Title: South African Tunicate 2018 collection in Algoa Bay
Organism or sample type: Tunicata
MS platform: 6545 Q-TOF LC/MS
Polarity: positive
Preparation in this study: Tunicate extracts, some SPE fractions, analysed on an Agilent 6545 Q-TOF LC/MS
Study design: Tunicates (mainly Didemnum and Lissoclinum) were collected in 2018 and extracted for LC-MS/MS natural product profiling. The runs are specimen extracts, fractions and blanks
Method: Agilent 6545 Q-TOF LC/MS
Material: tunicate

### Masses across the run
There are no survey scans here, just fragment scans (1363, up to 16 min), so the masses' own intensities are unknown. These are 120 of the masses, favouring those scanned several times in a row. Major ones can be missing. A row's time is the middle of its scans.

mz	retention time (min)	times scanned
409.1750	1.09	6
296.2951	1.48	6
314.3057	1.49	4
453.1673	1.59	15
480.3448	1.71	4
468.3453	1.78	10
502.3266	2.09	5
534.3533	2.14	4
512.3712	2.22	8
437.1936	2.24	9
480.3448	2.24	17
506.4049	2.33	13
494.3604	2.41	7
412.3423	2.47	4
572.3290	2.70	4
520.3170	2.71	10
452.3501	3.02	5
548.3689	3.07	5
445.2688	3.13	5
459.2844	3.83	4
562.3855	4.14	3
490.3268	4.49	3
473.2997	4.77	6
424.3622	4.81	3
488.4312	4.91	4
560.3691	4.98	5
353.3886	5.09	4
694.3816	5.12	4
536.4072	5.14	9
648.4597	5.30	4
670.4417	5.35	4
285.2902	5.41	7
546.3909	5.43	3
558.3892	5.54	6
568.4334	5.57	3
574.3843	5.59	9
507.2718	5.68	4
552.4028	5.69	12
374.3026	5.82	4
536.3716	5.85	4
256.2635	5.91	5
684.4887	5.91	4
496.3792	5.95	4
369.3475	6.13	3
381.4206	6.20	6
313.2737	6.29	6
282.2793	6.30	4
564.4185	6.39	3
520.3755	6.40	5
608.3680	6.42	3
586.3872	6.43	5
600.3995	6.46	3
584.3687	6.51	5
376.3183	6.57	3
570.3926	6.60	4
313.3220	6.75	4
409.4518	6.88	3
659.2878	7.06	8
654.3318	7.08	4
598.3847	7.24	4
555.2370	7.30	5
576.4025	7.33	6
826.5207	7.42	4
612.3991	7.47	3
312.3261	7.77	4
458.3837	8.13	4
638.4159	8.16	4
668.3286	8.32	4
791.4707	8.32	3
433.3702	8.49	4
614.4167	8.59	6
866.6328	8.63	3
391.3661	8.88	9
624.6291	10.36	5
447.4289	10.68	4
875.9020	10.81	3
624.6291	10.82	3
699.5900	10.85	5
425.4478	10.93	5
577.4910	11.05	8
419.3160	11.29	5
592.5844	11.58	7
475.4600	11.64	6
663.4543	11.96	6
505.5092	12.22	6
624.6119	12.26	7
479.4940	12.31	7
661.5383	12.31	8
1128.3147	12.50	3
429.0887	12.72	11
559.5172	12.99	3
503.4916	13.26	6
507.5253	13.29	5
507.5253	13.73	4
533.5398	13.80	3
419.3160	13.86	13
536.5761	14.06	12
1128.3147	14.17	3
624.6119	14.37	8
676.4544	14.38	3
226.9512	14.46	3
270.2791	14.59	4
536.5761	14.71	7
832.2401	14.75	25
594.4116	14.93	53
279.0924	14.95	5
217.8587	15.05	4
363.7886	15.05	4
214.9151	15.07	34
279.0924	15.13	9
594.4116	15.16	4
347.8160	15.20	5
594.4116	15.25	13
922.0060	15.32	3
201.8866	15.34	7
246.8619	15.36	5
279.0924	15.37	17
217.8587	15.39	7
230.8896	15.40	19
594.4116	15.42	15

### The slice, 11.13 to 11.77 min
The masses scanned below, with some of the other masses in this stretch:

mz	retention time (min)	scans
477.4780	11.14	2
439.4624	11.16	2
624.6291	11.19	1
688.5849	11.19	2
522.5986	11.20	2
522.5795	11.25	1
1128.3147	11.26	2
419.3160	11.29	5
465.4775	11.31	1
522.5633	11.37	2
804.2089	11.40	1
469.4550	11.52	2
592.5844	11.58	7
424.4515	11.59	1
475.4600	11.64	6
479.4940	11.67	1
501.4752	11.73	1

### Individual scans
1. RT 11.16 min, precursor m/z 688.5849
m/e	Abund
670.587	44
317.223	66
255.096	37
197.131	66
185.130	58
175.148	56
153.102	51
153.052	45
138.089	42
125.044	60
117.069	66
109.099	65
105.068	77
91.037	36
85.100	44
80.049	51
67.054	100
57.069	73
Ion formula probably C43H78NO5+. A better scan would help confirm this.

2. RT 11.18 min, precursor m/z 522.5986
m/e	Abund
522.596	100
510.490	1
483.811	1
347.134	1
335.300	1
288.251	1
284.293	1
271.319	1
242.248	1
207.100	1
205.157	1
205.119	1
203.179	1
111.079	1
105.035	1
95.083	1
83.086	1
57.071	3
Ion formula probably C36H76N+.

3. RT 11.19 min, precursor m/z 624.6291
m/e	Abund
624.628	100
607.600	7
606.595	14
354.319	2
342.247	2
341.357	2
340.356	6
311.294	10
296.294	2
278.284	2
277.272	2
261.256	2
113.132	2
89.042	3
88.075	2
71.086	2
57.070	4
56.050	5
Ion formula probably C40H82NO3+. Estimated probability 0.88.
Annotated peaks: m/z 56.050 C3H6N+ | m/z 57.070 C4H9+ | m/z 71.086 C5H11+ | m/z 88.075 C4H10NO+ | m/z 113.132 C8H17+ | m/z 261.256 C19H33+ | m/z 278.284 C19H36N+ | m/z 296.294 C19H38NO+ | m/z 311.294 C20H39O2+ | m/z 340.356 C22H46NO+ | m/z 624.628 precursor

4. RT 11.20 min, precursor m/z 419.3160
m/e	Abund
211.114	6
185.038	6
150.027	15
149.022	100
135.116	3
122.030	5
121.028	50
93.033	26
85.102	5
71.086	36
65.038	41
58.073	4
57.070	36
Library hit: Diisononyl phthalate; C26H42O4; [M+H]+; CC(C)CCCCCCOC(=O)c1ccccc1C(=O)OCCCCCCC(C)C. No standard was run, so an isomer is possible. (Benzenoids / Benzene and substituted derivatives).
Annotated peaks: m/z 57.070 C4H9+ | m/z 65.038 C5H5+ | m/z 71.086 C5H11+ | m/z 93.033 C6H5O+ | m/z 121.028 C7H5O2+ | m/z 149.022 C8H5O3+

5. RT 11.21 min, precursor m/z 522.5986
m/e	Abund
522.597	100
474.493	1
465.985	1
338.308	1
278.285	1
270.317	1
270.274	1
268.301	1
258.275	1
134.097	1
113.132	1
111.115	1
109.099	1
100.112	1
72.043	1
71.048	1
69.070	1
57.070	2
Ion formula probably C36H76N+.

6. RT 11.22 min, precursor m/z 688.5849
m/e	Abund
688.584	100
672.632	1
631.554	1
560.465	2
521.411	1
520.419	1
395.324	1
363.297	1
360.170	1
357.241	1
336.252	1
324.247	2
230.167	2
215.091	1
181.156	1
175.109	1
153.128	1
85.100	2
Ion formula probably C43H78NO5+. A better scan would help confirm this.

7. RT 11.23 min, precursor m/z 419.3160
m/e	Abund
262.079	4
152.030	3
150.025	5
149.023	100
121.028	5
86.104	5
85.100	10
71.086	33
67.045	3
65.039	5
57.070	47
C26H42O4, seen as [M+H]+. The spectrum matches Diisononyl phthalate, CC(C)CCCCCCOC(=O)c1ccccc1C(=O)OCCCCCCC(C)C (MSI level 2). Isomers are not excluded. Belongs to Benzenoids > Benzene and substituted derivatives.
Annotated peaks: m/z 57.070 C4H9+ | m/z 65.039 C5H5+ | m/z 71.086 C5H11+ | m/z 85.100 C6H13+ | m/z 121.028 C7H5O2+ | m/z 149.023 C8H5O3+

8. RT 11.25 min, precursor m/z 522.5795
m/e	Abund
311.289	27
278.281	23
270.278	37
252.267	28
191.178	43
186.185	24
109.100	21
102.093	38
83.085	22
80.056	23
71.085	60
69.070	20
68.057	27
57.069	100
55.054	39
Fragments with one fitting formula: 109.100 C8H13+, 83.085 C6H11+, 71.085 C5H11+, 69.070 C5H9+, 57.069 C4H9+, 55.054 C4H7+. No confident formula. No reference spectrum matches.

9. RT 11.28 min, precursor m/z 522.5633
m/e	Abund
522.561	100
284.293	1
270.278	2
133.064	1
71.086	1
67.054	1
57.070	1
Ion formula probably C35H72NO+. A better scan would help confirm this. Estimated probability 0.72.
Annotated peaks: m/z 57.070 C4H9+ | m/z 67.054 C5H7+ | m/z 71.086 C5H11+ | m/z 270.278 C17H36NO+ | m/z 284.293 C18H38NO+ | m/z 522.561 precursor
Possible structures for C35H71NO [M+H]+ (probability): N-octadecylheptadecanamide, CCCCCCCCCCCCCCCCCCNC(=O)CCCCCCCCCCCCCCCC (0.13) | N-heptadecyloctadecanamide, CCCCCCCCCCCCCCCCCNC(=O)CCCCCCCCCCCCCCCCC (0.04) | other (0.83)

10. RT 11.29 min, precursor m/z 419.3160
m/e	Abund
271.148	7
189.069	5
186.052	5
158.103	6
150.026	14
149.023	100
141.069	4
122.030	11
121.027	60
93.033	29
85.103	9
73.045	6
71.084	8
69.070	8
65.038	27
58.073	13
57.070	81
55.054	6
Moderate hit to Diisononyl phthalate, c1(C(=O)OCCCCCCC(C)C)ccccc1C(=O)OCCCCCCC(C)C; C26H42O4 as [M+H]+. The formula is firmer than the structure. Class: Benzene and substituted derivatives.
Annotated peaks: m/z 57.070 C4H9+ | m/z 65.038 C5H5+ | m/z 93.033 C6H5O+ | m/z 121.027 C7H5O2+ | m/z 149.023 C8H5O3+

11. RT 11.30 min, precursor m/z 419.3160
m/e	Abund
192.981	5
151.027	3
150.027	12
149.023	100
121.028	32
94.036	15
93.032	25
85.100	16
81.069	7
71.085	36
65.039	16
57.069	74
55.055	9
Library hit: Diisononyl phthalate; C26H42O4; [M+H]+; CC(C)CCCCCCOC(=O)c1ccccc1C(=O)OCCCCCCC(C)C. No standard was run, so an isomer is possible. Belongs to Benzenoids > Benzene and substituted derivatives.
Annotated peaks: m/z 57.069 C4H9+ | m/z 65.039 C5H5+ | m/z 71.085 C5H11+ | m/z 85.100 C6H13+ | m/z 93.032 C6H5O+ | m/z 121.028 C7H5O2+ | m/z 149.023 C8H5O3+

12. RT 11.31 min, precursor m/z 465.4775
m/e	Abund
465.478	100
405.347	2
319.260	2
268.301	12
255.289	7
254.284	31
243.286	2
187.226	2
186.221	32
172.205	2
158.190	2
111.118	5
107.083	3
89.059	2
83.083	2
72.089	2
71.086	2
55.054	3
Fragments with one fitting formula: 172.205 C11H26N+, 158.190 C10H24N+, 89.059 C4H9O2+, 71.086 C5H11+, 55.054 C4H7+. No confident formula. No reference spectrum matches.

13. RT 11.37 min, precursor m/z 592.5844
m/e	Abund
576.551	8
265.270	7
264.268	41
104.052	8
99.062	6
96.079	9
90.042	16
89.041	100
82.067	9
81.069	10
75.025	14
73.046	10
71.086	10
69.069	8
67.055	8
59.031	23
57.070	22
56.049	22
Fragments with one fitting formula: 81.069 C6H9+, 71.086 C5H11+, 69.069 C5H9+, 67.055 C5H7+, 57.070 C4H9+, 56.049 C3H6N+. No confident formula. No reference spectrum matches.

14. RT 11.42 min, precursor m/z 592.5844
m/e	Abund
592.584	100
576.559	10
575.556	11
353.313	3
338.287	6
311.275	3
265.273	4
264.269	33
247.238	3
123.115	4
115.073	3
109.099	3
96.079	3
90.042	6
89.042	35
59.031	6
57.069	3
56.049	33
Neutral losses: NH3 to 575.556. Fragments with one fitting formula: 57.069 C4H9+, 56.049 C3H6N+. No confident formula. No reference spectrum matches.

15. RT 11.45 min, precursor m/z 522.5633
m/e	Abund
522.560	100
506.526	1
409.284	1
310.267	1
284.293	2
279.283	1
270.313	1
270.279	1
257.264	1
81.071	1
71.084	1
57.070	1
[M+H]+ of C35H71NO; probably N-octadecylheptadecanamide, CCCCCCCCCCCCCCCCCCNC(=O)CCCCCCCCCCCCCCCC or a near isomer. Estimated probability 0.70.
Annotated peaks: m/z 57.070 C4H9+ | m/z 81.071 C6H9+ | m/z 270.279 C17H36NO+ | m/z 270.313 C18H40N+ | m/z 284.293 C18H38NO+ | m/z 506.526 C34H68NO+ | m/z 522.560 precursor

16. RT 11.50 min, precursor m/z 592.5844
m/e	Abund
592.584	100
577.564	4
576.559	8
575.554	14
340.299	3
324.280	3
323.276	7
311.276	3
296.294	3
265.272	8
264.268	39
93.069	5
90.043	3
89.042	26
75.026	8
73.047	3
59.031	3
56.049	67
Neutral losses: NH3 to 575.554. Fragments with one fitting formula: 56.049 C3H6N+. No confident formula. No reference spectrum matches.

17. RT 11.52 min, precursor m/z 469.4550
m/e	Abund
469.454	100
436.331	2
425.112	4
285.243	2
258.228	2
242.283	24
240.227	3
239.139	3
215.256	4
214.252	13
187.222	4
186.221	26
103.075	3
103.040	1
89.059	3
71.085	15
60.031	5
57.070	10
Fragments with one fitting formula: 103.075 C5H11O2+, 89.059 C4H9O2+, 71.085 C5H11+, 57.070 C4H9+. No confident formula. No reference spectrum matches.

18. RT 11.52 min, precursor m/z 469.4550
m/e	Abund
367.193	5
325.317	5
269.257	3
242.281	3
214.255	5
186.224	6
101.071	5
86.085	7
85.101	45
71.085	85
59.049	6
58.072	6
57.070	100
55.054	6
Fragments with one fitting formula: 101.071 C4H9N2O+, 85.101 C6H13+, 71.085 C5H11+, 59.049 C3H7O+, 57.070 C4H9+, 55.054 C4H7+. No confident formula. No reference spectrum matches.

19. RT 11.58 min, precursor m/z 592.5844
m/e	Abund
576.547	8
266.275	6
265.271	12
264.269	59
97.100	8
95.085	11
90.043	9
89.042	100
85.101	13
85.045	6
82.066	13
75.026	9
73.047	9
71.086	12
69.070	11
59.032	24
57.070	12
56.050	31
Fragments with one fitting formula: 97.100 C7H13+, 95.085 C7H11+, 85.101 C6H13+, 82.066 C5H8N+, 71.086 C5H11+, 69.070 C5H9+, 57.070 C4H9+, 56.050 C3H6N+. No confident formula. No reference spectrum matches.

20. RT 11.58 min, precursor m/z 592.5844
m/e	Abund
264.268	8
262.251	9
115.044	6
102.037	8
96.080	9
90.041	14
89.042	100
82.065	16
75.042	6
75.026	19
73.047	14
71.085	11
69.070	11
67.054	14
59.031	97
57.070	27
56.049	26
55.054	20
Fragments with one fitting formula: 96.080 C6H10N+, 82.065 C5H8N+, 71.085 C5H11+, 69.070 C5H9+, 67.054 C5H7+, 57.070 C4H9+, 56.049 C3H6N+, 55.054 C4H7+. No confident formula. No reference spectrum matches.

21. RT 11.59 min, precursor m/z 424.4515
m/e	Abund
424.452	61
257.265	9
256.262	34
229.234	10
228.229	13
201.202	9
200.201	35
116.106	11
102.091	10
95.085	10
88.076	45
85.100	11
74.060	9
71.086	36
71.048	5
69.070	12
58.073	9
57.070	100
Ion C28H58NO+, likely [M+H]+ of C28H57NO; structure open. Estimated probability 0.97. Likely class: Fatty Acyls.
Annotated peaks: m/z 57.070 C4H9+ | m/z 69.070 C5H9+ | m/z 71.048 C4H7O+ | m/z 71.086 C5H11+ | m/z 74.060 C3H8NO+ | m/z 85.100 C6H13+ | m/z 88.076 C4H10NO+ | m/z 95.085 C7H11+ | m/z 102.091 C5H12NO+ | m/z 116.106 C6H14NO+ | m/z 200.201 C12H26NO+ | m/z 256.262 C16H34NO+ | m/z 424.452 precursor
Possible structures for C28H57NO [M+H]+ (probability): N-dodecylhexadecanamide, CCCCCCCCCCCCCCCC(=O)NCCCCCCCCCCCC (0.13) | N-hexadecyldodecanamide, CCCCCCCCCCCCCCCCNC(=O)CCCCCCCCCCC (0.13) | N-tetradecyltetradecanamide, CCCCCCCCCCCCCCNC(=O)CCCCCCCCCCCCC (0.06) | other (0.68)

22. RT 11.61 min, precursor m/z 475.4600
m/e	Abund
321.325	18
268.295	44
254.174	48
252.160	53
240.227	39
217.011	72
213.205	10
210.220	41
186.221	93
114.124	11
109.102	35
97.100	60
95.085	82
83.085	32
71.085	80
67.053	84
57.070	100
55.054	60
Ion formula probably C29H60N2NaO+. This ion alone may not settle the call. Estimated probability 0.83.
Annotated peaks: m/z 55.054 C4H7+ | m/z 57.070 C4H9+ | m/z 67.053 C5H7+ | m/z 71.085 C5H11+ | m/z 83.085 C6H11+ | m/z 95.085 C7H11+ | m/z 186.221 C12H28N+ | m/z 210.220 C14H28N+ | m/z 321.325 C21H41N2+

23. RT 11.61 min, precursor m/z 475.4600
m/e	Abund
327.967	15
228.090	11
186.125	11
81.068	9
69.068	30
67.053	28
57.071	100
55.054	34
Ion formula probably C29H60N2NaO+. This ion alone may not settle the call.

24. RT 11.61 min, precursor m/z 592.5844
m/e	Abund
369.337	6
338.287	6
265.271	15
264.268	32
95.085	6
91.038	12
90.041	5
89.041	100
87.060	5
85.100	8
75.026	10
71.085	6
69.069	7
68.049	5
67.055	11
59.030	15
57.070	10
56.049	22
Fragments with one fitting formula: 95.085 C7H11+, 91.038 C3H7O3+, 85.100 C6H13+, 71.085 C5H11+, 69.069 C5H9+, 68.049 C4H6N+, 67.055 C5H7+, 57.070 C4H9+, 56.049 C3H6N+. No confident formula. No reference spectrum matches.

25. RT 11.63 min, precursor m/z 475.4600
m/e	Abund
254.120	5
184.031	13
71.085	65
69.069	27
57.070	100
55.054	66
Ion formula probably C29H60N2NaO+. This ion alone may not settle the call. Estimated probability 0.87.
Annotated peaks: m/z 55.054 C4H7+ | m/z 57.070 C4H9+ | m/z 69.069 C5H9+ | m/z 71.085 C5H11+

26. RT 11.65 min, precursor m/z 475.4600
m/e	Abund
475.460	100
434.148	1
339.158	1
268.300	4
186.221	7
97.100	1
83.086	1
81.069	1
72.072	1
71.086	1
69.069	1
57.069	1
Ion C29H60N2NaO+, likely [M+Na]+ of C29H60N2O; structure open. This ion alone may not settle the call. Estimated probability 0.84.
Annotated peaks: m/z 57.069 C4H9+ | m/z 71.086 C5H11+ | m/z 81.069 C6H9+ | m/z 83.086 C6H11+ | m/z 97.100 C7H13+ | m/z 186.221 C12H28N+ | m/z 268.300 C18H38N+ | m/z 475.460 precursor

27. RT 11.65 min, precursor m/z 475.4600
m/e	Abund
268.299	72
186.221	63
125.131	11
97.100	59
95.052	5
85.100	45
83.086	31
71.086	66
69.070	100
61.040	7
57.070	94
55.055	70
Ion formula probably C29H60N2NaO+. This ion alone may not settle the call. Estimated probability 0.85.
Annotated peaks: m/z 55.055 C4H7+ | m/z 57.070 C4H9+ | m/z 69.070 C5H9+ | m/z 71.086 C5H11+ | m/z 83.086 C6H11+ | m/z 85.100 C6H13+ | m/z 97.100 C7H13+ | m/z 186.221 C12H28N+ | m/z 268.299 C18H38N+

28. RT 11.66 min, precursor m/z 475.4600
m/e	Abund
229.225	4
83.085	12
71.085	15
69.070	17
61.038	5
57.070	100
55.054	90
Ion formula probably C29H60N2NaO+. This ion alone may not settle the call. Estimated probability 0.86.
Annotated peaks: m/z 55.054 C4H7+ | m/z 57.070 C4H9+ | m/z 69.070 C5H9+ | m/z 71.085 C5H11+ | m/z 83.085 C6H11+ | m/z 229.225 C13H29N2O+

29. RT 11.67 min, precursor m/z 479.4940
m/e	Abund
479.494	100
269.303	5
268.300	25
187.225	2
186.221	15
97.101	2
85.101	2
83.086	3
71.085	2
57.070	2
Ion C31H63N2O+, likely [M+H]+ of C31H62N2O; structure open. Estimated probability 0.94.
Annotated peaks: m/z 57.070 C4H9+ | m/z 71.085 C5H11+ | m/z 83.086 C6H11+ | m/z 85.101 C6H13+ | m/z 97.101 C7H13+ | m/z 186.221 C12H28N+ | m/z 268.300 C18H38N+ | m/z 479.494 precursor
Possible structures for C31H62N2O [M+H]+ (probability): CCCCCCCCC=CCCCCCCCCNC(=O)NCCCCCCCCCCCC (in silico) (0.18) | other (0.82)

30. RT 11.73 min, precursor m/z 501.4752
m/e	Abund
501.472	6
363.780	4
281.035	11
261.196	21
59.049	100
Comes out with scan 29, and together they fit one molecule, C31H62N2O, as [M+H]+ there and [M+Na]+ here. That would make the ion C31H62N2NaO+.
Annotated peaks: m/z 59.049 C3H7O+ | m/z 501.472 precursor

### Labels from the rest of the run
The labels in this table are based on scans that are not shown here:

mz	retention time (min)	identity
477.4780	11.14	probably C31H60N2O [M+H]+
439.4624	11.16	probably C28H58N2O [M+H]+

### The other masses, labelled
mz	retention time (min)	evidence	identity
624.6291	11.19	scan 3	tentatively C40H82NO3+
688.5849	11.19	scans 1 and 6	tentatively C43H78NO5+
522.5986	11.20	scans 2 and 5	tentatively C36H76N+
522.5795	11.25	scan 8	unknown
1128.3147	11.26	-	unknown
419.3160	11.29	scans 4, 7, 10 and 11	putatively Diisononyl phthalate or an isomer, C26H42O4 [M+H]+, usually a lab contaminant
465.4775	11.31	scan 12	unknown
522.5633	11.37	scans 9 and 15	likely N-octadecylheptadecanamide or an isomer, C35H71NO [M+H]+, usually a lab contaminant
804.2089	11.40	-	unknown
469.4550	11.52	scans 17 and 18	unknown
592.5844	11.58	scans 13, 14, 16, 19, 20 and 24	unknown
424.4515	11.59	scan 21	probably C28H57NO [M+H]+
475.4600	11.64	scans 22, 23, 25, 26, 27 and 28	probably C29H60N2O [M+Na]+
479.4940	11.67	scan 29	probably C31H62N2O [M+H]+
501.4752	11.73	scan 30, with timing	probably [M+Na]+ of the molecule that gives 479.4940 (C31H62N2O)

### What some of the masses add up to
- At 11.67 min, 2 masses probably come from one molecule, C31H62N2O: 479.4940 [M+H]+ and 501.4752 [M+Na]+.